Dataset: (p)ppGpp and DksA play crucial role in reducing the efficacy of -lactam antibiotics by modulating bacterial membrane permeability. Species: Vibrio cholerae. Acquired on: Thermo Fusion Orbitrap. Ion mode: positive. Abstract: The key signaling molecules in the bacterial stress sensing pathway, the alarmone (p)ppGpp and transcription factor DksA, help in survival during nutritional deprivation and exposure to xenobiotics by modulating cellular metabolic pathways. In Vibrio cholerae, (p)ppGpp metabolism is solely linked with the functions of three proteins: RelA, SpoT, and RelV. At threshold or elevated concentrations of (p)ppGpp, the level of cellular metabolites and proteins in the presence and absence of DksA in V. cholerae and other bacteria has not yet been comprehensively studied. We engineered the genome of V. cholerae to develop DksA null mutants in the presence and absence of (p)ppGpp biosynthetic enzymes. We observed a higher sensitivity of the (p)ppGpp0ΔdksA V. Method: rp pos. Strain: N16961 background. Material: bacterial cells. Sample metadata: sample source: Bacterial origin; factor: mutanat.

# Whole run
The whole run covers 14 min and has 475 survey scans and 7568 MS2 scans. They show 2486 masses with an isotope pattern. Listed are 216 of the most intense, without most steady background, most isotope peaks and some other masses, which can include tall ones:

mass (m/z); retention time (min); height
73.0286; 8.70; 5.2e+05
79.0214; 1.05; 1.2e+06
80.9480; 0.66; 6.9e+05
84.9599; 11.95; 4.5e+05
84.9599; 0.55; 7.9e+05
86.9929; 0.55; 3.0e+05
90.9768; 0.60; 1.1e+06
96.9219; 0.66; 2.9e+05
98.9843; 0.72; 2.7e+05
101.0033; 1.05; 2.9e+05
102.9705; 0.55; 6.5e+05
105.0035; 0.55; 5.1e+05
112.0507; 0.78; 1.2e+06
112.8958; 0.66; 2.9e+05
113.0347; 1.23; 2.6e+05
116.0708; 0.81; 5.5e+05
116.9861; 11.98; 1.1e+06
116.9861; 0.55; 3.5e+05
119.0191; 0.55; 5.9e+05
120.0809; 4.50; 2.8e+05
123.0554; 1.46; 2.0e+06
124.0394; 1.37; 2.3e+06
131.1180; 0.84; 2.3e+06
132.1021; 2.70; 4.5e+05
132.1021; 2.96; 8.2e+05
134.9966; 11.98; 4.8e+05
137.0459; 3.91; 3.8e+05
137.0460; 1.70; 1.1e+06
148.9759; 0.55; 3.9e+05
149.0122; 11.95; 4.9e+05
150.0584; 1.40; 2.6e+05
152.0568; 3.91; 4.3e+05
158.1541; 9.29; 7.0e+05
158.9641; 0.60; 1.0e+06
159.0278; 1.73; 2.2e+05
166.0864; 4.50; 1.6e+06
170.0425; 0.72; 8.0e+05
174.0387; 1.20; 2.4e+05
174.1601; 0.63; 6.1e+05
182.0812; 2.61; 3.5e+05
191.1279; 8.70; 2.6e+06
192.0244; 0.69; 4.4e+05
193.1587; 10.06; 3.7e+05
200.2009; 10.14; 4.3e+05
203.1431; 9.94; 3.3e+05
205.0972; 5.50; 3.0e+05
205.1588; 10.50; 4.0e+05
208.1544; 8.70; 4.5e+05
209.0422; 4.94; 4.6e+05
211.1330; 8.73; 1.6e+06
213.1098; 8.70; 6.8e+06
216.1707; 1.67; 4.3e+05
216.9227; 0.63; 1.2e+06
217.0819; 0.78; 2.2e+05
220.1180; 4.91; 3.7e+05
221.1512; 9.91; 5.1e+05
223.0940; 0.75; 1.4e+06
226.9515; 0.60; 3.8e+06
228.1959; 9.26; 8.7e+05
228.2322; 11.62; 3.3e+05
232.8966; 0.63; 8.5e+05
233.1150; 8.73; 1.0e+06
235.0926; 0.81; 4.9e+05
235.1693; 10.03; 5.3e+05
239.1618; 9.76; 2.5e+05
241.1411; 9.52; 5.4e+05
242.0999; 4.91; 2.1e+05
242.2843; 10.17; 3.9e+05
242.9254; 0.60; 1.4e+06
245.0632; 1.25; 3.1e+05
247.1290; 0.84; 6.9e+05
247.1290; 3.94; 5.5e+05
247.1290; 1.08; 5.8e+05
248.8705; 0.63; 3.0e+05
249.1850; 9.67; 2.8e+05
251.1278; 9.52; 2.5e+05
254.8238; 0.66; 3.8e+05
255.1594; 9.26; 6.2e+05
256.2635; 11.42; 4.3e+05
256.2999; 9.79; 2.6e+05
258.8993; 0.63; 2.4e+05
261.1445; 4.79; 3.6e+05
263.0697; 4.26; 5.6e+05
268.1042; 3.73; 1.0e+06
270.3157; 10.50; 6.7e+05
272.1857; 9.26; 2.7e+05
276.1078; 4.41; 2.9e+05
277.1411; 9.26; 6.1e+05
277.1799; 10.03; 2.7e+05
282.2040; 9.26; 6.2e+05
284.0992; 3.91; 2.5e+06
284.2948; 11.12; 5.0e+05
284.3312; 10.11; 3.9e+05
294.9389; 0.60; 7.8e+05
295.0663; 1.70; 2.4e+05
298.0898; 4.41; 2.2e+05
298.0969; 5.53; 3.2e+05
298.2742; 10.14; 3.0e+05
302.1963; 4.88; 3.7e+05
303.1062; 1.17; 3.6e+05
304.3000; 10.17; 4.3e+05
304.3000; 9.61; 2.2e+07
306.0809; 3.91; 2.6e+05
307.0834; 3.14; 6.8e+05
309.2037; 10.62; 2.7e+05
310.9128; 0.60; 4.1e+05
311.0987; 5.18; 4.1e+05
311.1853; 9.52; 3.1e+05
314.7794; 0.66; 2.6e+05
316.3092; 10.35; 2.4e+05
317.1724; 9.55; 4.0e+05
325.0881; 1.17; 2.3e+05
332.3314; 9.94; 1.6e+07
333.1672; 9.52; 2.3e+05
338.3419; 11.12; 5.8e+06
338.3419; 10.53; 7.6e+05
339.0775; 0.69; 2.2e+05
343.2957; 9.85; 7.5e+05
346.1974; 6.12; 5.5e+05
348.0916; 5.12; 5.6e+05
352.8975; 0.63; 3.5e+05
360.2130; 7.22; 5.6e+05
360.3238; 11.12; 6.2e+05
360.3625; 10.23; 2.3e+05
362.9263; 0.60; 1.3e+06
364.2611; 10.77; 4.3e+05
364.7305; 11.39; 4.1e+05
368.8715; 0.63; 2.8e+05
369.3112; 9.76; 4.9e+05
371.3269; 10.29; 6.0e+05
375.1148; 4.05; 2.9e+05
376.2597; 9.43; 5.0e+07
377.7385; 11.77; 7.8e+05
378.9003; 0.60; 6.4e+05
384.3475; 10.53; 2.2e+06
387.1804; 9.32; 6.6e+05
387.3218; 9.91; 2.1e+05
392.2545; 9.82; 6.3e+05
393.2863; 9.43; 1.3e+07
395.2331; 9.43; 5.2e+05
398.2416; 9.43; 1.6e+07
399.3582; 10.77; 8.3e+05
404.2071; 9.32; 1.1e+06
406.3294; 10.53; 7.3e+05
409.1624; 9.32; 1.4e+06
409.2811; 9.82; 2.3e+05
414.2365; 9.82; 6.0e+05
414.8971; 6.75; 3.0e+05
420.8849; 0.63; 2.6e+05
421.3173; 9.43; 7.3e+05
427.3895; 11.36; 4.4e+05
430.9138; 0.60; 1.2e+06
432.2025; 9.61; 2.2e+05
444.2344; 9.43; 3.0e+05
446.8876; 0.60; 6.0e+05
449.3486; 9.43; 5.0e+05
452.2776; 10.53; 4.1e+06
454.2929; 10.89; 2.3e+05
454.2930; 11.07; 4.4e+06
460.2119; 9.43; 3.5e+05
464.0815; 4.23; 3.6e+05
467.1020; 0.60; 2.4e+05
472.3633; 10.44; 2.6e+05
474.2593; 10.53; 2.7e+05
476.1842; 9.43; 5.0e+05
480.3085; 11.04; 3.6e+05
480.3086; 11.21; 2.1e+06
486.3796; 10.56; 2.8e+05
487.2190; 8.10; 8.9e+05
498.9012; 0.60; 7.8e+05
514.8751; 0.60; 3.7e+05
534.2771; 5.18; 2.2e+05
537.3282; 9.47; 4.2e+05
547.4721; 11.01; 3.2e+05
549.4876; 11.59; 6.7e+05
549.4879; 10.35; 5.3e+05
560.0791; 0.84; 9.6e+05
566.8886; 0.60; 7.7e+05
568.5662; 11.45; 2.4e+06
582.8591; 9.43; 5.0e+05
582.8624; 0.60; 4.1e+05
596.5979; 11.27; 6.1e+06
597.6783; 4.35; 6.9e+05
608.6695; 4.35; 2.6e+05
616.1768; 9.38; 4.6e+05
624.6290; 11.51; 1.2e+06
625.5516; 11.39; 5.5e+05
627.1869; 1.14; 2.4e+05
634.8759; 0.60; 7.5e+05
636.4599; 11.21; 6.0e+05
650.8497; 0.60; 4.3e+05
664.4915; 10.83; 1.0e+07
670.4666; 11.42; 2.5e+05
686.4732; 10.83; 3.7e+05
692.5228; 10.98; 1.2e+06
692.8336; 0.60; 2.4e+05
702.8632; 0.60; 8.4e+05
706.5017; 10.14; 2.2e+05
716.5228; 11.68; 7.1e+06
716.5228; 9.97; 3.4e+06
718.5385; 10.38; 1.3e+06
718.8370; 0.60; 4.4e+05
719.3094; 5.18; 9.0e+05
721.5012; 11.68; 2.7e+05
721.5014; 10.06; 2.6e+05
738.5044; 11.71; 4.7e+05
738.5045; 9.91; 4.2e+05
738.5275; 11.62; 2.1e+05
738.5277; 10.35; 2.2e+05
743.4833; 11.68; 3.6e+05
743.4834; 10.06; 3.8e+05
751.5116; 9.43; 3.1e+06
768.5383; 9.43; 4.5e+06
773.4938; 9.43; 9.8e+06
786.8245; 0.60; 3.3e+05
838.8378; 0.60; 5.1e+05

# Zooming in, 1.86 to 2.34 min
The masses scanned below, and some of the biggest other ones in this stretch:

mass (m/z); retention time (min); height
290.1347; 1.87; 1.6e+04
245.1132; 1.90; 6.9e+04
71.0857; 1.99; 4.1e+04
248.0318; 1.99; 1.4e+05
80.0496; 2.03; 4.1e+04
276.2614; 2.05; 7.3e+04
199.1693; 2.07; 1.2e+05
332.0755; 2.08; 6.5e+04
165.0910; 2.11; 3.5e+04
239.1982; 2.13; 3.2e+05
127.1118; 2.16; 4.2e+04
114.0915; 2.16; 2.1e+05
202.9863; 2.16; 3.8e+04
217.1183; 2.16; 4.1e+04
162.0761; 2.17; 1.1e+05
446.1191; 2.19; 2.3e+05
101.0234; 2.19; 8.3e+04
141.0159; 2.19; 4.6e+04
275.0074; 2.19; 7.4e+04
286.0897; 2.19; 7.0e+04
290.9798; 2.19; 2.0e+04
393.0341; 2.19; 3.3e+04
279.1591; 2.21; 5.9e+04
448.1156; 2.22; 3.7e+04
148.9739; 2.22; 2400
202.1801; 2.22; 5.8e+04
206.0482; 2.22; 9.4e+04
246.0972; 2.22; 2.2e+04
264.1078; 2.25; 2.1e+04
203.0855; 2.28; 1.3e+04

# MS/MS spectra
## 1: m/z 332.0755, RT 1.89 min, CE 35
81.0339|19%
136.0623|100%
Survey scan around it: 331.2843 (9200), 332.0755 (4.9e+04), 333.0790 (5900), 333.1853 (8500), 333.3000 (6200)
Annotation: [M+H]+ of C10H14N5O6P, probably Deoxyadenosine monophosphate, Nc1ncnc2c1ncn2C1CC(O)C(COP(=O)(O)O)O1. (p = 0.88).
Peaks:
  m/z 81.0339 C5H5O+
  m/z 136.0623 C5H6N5+ protonated adenine
Candidates for C10H14N5O6P [M+H]+, with the chance of each:
  Deoxyadenosine monophosphate, Nc1ncnc2c1ncn2C1CC(O)C(COP(=O)(O)O)O1: 88%
  other: 12%

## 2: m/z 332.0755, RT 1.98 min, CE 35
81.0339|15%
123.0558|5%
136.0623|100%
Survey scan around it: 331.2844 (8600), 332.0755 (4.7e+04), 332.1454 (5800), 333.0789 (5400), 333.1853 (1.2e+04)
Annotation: [M+H]+ of C10H14N5O6P, probably Deoxyadenosine monophosphate, Nc1ncnc2c1ncn2C1CC(O)C(COP(=O)(O)O)O1. (p = 0.88).
Peaks:
  m/z 81.0339 C5H5O+
  m/z 123.0558 C6H7N2O+
  m/z 136.0623 C5H6N5+ protonated adenine
Candidates for C10H14N5O6P [M+H]+, with the chance of each:
  Deoxyadenosine monophosphate, Nc1ncnc2c1ncn2C1CC(O)C(COP(=O)(O)O)O1: 88%
  other: 12%

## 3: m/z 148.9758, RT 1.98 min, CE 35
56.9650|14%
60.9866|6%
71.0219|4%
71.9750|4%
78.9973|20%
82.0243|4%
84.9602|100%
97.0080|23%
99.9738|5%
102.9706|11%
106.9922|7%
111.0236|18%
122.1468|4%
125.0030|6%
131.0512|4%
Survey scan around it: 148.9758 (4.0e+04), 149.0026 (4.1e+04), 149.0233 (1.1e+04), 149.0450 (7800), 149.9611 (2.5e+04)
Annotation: Neutral losses: CH2O2 + H2O to 84.9602. No formula scored well. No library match. The spectrum may be mixed.

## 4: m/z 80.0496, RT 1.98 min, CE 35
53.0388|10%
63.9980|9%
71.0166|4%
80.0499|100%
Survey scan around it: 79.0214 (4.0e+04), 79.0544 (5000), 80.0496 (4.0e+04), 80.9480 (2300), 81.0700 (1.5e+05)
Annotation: The ion is C5H6N+. Possibly formed in the source.

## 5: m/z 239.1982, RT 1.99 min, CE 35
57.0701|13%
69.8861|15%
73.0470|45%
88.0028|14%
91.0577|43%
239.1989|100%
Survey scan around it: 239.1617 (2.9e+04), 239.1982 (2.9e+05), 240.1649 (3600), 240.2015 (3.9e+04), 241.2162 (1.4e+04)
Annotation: Likely siloxane background ion. (p = 0.95)

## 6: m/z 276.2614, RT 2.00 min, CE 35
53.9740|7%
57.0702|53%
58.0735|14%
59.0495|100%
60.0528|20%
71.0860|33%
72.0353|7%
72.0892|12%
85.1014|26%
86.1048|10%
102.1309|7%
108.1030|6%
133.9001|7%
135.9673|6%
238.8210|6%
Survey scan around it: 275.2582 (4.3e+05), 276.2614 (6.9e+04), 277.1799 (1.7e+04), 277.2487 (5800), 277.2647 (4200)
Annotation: Likely formula C16H34O3 ([M+H]+, ion C16H35O3+). The selected precursor is its M+1 isotope peak. (p = 0.92)

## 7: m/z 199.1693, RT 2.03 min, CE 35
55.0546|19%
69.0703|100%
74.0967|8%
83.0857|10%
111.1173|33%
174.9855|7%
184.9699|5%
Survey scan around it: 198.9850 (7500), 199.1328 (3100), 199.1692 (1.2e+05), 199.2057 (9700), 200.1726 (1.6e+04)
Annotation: Likely formula C12H22O2 ([M+H]+, ion C12H23O2+). (p = 0.87).
Peaks:
  m/z 55.0546 C4H7+
  m/z 69.0703 C5H9+
  m/z 83.0857 C6H11+
  m/z 111.1173 C8H15+ (loss of C4H8O2)

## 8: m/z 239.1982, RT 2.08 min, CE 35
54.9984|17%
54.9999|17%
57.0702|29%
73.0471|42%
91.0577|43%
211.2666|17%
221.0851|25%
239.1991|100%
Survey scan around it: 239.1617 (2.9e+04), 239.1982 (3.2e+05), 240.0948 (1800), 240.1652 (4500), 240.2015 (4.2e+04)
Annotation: Likely siloxane background ion. (p = 0.95)

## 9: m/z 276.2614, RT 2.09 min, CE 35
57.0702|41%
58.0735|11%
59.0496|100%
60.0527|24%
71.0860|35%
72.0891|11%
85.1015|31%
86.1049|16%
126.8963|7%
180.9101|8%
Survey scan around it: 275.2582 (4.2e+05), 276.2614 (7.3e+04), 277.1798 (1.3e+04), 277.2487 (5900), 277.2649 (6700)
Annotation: Likely formula C16H34O3 ([M+H]+, ion C16H35O3+). The selected precursor is its M+1 isotope peak. (p = 0.93)

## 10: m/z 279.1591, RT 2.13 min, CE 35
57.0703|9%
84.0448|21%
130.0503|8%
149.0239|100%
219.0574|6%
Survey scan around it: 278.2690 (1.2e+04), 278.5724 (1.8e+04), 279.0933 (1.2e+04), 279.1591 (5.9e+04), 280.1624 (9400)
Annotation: [M+H]+ of C16H22O4; probably Dibutyl phthalate, CCCCOC(=O)c1ccccc1C(=O)OCCCC or a near isomer. (p = 0.75). Likely class: Benzene and substituted derivatives.
Peaks:
  m/z 57.0703 C4H9+
  m/z 149.0239 C8H5O3+

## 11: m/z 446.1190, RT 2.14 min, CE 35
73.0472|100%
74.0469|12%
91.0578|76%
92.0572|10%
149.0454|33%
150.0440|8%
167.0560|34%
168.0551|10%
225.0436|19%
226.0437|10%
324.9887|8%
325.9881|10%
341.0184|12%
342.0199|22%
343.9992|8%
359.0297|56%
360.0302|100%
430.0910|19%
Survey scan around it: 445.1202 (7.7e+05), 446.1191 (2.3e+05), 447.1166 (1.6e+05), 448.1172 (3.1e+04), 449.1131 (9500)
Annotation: Likely siloxane background ion. (p = 0.95)

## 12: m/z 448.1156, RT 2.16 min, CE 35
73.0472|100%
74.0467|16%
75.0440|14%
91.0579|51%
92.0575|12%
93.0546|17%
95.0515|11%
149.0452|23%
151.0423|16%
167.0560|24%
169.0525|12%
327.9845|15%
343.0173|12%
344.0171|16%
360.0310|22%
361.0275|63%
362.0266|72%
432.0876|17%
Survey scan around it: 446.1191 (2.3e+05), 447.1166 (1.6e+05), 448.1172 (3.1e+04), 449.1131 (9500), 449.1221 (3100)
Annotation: Likely metal adduct ion. (p = 0.89)

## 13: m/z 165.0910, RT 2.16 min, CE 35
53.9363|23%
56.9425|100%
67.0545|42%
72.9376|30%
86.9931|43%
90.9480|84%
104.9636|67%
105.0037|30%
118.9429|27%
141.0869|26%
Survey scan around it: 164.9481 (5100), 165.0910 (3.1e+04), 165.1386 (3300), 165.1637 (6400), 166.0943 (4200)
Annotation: Ion formula probably C10H13O2+. Some main peaks are unassigned, so the spectrum may be mixed.

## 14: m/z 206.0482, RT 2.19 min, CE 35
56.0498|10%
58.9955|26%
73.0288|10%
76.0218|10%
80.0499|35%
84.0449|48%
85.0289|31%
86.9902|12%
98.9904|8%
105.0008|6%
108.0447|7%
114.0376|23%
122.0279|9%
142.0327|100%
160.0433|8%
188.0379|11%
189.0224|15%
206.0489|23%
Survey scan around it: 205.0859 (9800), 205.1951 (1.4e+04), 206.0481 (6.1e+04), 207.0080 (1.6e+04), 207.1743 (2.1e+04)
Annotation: Likely formula C7H11NO4S ([M+H]+, ion C7H12NO4S+). (p = 0.91). Likely class: Carboxylic acids and derivatives.
Peaks:
  m/z 56.0498 C3H6N+
  m/z 58.9955 C2H3S+
  m/z 73.0288 C3H5O2+
  m/z 76.0218 C2H6NS+
  m/z 80.0499 C5H6N+
  m/z 84.0449 C4H6NO+
  m/z 85.0289 C4H5O2+
  m/z 86.9902 C3H3OS+
  m/z 98.9904 C4H3OS+
  m/z 105.0008 C3H5O2S+
  m/z 108.0447 C6H6NO+
  m/z 114.0376 C5H8NS+ (loss of C2H4O4)
  m/z 122.0279 C3H8NO2S+ (loss of C4H4O2)
  m/z 142.0327 C6H8NOS+ (loss of CH2O2 + H2O)
  m/z 160.0433 C6H10NO2S+ (loss of CH2O2)
  m/z 188.0379 C7H10NO3S+ (loss of H2O)
  m/z 189.0224 C7H9O4S+ (loss of NH3)
  m/z 206.0489 precursor
Candidates for C7H11NO4S [M+H]+, with the chance of each:
  4-[[(1R)-1-carboxy-2-sulfanylethyl]amino]but-2-enoic acid, O=C(O)C=CCNC(CS)C(=O)O: 17%
  O=C(O)CCC1NC(C(=O)O)CS1 (in silico): 13%
  4-[(2R)-2-amino-2-carboxyethyl]sulfanylbut-2-enoic acid, NC(CSCC=CC(=O)O)C(=O)O: 4%
  other: 66%

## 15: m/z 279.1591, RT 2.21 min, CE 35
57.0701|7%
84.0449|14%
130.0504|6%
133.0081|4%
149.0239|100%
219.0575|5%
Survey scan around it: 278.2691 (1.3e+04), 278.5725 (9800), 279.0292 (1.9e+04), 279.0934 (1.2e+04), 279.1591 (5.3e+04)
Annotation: [M+H]+ of C16H22O4; probably Dibutyl phthalate, CCCCOC(=O)c1ccccc1C(=O)OCCCC or a near isomer. (p = 0.73). Likely class: Benzene and substituted derivatives.
Peaks:
  m/z 57.0701 C4H9+
  m/z 149.0239 C8H5O3+

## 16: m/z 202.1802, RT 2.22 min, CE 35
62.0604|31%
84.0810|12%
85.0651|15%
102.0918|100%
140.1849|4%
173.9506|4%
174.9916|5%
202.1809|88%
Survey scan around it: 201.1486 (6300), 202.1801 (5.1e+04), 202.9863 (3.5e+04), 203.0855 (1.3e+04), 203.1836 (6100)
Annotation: [M+H]+ of C11H23NO2, probably 4-Hydroxy-1-(2-hydroxyethyl)-2,2,6,6-tetramethylpiperidine, CC1(C)CC(O)CC(C)(C)N1CCO. (p = 0.77). Likely class: Piperidines.
Peaks:
  m/z 62.0604 C2H8NO+
  m/z 84.0810 C5H10N+ tetrahydropyridinium (piperidine type)
  m/z 85.0651 C5H9O+
  m/z 102.0918 C5H12NO+
  m/z 202.1809 precursor
Candidates for C11H23NO2 [M+H]+, with the chance of each:
  4-Hydroxy-1-(2-hydroxyethyl)-2,2,6,6-tetramethylpiperidine, CC1(C)CC(O)CC(C)(C)N1CCO: 77%
  1-(2-hydroxyethyl)-2,2,5,6-tetramethylpiperidin-4-ol, CC1C(O)CC(C)(C)N(CCO)C1C: 4%
  1-(2-hydroxyethyl)-2,2,5,5-tetramethylpiperidin-4-ol, CC1(C)CN(CCO)C(C)(C)CC1O: 4%
  other: 15%

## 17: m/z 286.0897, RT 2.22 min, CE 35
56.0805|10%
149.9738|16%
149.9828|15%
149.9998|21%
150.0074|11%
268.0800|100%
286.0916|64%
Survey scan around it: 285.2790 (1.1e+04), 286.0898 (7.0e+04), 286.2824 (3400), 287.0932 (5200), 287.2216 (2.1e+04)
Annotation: Neutral losses: H2O to 268.0800. Formula candidates: C10H17NNaO7+ 0.82; C16H16NO2S+ 0.09. Top candidate: [M+Na]+ of C10H17NO7. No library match.

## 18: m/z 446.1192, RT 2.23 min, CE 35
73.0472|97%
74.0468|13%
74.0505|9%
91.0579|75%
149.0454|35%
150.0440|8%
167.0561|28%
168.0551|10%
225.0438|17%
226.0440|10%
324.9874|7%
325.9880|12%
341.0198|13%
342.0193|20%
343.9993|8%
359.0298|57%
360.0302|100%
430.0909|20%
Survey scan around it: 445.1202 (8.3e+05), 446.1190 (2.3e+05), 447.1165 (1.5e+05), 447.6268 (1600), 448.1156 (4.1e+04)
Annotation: Likely siloxane background ion. (p = 0.95)

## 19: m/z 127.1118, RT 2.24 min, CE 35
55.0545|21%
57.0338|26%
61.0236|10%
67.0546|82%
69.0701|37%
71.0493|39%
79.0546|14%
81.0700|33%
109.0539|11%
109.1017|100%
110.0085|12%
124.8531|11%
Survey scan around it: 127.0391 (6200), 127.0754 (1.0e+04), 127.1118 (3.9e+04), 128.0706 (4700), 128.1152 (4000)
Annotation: Likely formula C8H14O ([M+H]+, ion C8H15O+). (p = 0.91).
Peaks:
  m/z 55.0545 C4H7+ (loss of C4H8O)
  m/z 57.0338 C3H5O+ (loss of C5H10)
  m/z 67.0546 C5H7+ (loss of C3H8O)
  m/z 69.0701 C5H9+ (loss of C3H6O)
  m/z 71.0493 C4H7O+ (loss of C4H8)
  m/z 79.0546 C6H7+
  m/z 81.0700 C6H9+ (loss of C2H6O)
  m/z 109.1017 C8H13+ (loss of H2O)

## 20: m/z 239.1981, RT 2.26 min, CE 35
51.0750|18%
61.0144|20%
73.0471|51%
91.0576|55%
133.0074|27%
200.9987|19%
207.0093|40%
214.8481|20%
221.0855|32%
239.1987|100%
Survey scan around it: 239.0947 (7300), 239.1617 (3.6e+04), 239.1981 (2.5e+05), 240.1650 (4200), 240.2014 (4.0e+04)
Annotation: Likely siloxane background ion. (p = 0.95)

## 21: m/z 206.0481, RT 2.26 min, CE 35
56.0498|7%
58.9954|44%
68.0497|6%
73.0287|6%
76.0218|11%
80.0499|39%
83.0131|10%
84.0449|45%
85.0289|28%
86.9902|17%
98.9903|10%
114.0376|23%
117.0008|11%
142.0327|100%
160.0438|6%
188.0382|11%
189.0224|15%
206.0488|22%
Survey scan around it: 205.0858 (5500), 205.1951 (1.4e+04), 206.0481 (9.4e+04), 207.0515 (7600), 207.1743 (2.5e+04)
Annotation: Likely formula C7H11NO4S ([M+H]+, ion C7H12NO4S+). (p = 0.91). Likely class: Carboxylic acids and derivatives.
Peaks:
  m/z 56.0498 C3H6N+
  m/z 58.9954 C2H3S+
  m/z 68.0497 C4H6N+
  m/z 73.0287 C3H5O2+
  m/z 76.0218 C2H6NS+
  m/z 80.0499 C5H6N+
  m/z 83.0131 C4H3O2+
  m/z 84.0449 C4H6NO+
  m/z 85.0289 C4H5O2+
  m/z 86.9902 C3H3OS+
  m/z 98.9903 C4H3OS+
  m/z 114.0376 C5H8NS+ (loss of C2H4O4)
  m/z 117.0008 C4H5O2S+ (loss of C3H7NO2)
  m/z 142.0327 C6H8NOS+ (loss of CH2O2 + H2O)
  m/z 160.0438 C6H10NO2S+ (loss of CH2O2)
  m/z 188.0382 C7H10NO3S+ (loss of H2O)
  m/z 189.0224 C7H9O4S+ (loss of NH3)
  m/z 206.0488 precursor
Candidates for C7H11NO4S [M+H]+, with the chance of each:
  4-[[(1R)-1-carboxy-2-sulfanylethyl]amino]but-2-enoic acid, O=C(O)C=CCNC(CS)C(=O)O: 17%
  O=C(O)CCC1NC(C(=O)O)CS1 (in silico): 13%
  4-[(2R)-2-amino-2-carboxyethyl]sulfanylbut-2-enoic acid, NC(CSCC=CC(=O)O)C(=O)O: 4%
  other: 66%

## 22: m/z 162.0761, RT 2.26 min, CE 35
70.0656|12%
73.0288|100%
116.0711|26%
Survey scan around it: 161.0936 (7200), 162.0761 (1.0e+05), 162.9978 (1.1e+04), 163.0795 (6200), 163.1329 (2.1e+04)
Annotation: The ion is C6H12NO4+. (p = 0.99).
Peaks:
  m/z 70.0656 C4H8N+ (loss of C2H4O4)
  m/z 73.0288 C3H5O2+ (loss of C3H7NO2)
  m/z 116.0711 C5H10NO2+ (loss of CH2O2)

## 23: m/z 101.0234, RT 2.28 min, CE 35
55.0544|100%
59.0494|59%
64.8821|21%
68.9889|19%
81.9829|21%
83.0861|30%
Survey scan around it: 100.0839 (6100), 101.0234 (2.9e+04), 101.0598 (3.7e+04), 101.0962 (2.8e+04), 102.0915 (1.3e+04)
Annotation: The ion is C4H5O3+. A better scan would help confirm this. Some main peaks are unassigned, so the spectrum may be mixed. The spectrum may be mixed.

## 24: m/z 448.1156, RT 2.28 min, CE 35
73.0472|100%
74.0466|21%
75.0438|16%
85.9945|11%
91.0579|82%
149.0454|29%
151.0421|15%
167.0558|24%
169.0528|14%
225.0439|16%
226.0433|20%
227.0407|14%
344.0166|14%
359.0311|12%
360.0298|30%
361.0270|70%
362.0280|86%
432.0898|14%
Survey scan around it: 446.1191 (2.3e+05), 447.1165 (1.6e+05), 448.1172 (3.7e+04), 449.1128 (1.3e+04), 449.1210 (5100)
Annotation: Likely metal adduct ion. (p = 0.89)

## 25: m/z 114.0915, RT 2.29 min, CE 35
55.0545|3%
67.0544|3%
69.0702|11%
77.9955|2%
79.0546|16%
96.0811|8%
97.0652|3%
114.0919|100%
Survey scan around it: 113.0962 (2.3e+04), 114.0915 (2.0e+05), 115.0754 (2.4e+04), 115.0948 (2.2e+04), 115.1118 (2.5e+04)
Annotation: The ion is C6H12NO+. (p = 1.00).
Peaks:
  m/z 55.0545 C4H7+ (loss of C2H5NO)
  m/z 67.0544 C5H7+ (loss of CH5NO)
  m/z 69.0702 C5H9+ (loss of CH3NO)
  m/z 79.0546 C6H7+ (loss of H2O + NH3)
  m/z 96.0811 C6H10N+ (loss of H2O)
  m/z 97.0652 C6H9O+ (loss of NH3)
  m/z 114.0919 precursor

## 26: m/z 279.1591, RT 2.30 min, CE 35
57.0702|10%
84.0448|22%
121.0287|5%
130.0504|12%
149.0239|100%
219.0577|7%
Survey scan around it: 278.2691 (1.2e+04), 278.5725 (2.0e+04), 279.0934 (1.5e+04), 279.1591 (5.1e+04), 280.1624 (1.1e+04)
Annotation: [M+H]+ of C16H22O4; probably Dibutyl phthalate, CCCCOC(=O)c1ccccc1C(=O)OCCCC or a near isomer. (p = 0.74). Likely class: Benzene and substituted derivatives.
Peaks:
  m/z 57.0702 C4H9+
  m/z 121.0287 C7H5O2+
  m/z 149.0239 C8H5O3+

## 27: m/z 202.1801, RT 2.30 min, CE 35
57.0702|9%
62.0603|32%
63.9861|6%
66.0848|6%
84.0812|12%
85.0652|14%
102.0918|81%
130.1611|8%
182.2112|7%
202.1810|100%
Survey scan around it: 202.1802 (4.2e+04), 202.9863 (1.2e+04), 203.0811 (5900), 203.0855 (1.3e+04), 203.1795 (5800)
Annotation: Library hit: 4-Hydroxy-1-(2-hydroxyethyl)-2,2,6,6-tetramethylpiperidine; C11H23NO2; [M+H]+; C1(C)(C)CC(O)CC(C)(C)N1CCO.
Peaks:
  m/z 57.0702 C4H9+
  m/z 62.0603 C2H8NO+
  m/z 84.0812 C5H10N+ tetrahydropyridinium (piperidine type)
  m/z 85.0652 C5H9O+
  m/z 102.0918 C5H12NO+
  m/z 202.1810 precursor

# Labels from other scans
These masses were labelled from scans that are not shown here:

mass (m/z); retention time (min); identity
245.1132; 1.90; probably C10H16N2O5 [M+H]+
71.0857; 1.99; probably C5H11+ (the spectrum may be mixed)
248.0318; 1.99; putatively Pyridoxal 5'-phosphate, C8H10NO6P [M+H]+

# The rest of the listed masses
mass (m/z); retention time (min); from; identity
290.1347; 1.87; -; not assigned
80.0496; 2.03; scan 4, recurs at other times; probably C5H6N+ (perhaps background, or a peak's tail)
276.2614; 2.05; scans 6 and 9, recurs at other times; perhaps an isotope peak of C16H35O3+ (perhaps background, or a peak's tail)
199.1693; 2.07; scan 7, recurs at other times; probably C12H22O2 [M+H]+ (perhaps background, or a peak's tail)
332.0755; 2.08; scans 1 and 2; likely Deoxyadenosine monophosphate, C10H14N5O6P [M+H]+
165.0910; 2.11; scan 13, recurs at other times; tentatively C10H13O2+ (the spectrum may be mixed) (perhaps background, or a peak's tail)
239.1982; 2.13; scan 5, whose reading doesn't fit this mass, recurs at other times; not assigned (perhaps background, or a peak's tail)
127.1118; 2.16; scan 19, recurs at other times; probably C8H14O [M+H]+ (perhaps background, or a peak's tail)
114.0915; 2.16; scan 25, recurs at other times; C6H12NO+ (perhaps background, or a peak's tail)
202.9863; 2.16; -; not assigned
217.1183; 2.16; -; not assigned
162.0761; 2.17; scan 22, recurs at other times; C6H12NO4+ (perhaps background, or a peak's tail)
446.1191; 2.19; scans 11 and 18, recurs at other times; probably a siloxane background ion (perhaps background, or a peak's tail)
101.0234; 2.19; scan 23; probably C4H5O3+ (the spectrum may be mixed)
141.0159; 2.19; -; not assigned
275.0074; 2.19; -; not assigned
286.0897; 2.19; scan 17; not assigned
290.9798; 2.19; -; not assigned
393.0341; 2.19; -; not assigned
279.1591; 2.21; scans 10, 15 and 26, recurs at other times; likely Dibutyl phthalate or an isomer, C16H22O4 [M+H]+, usually a lab contaminant (perhaps background, or a peak's tail)
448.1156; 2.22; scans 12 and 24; probably a metal adduct ion
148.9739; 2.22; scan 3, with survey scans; probably an isotope peak of 146.9740
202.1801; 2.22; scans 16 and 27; likely 4-Hydroxy-1-(2-hydroxyethyl)-2,2,6,6-tetramethylpiperidine, C11H23NO2 [M+H]+, usually a lab contaminant
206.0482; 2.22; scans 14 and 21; probably C7H11NO4S [M+H]+
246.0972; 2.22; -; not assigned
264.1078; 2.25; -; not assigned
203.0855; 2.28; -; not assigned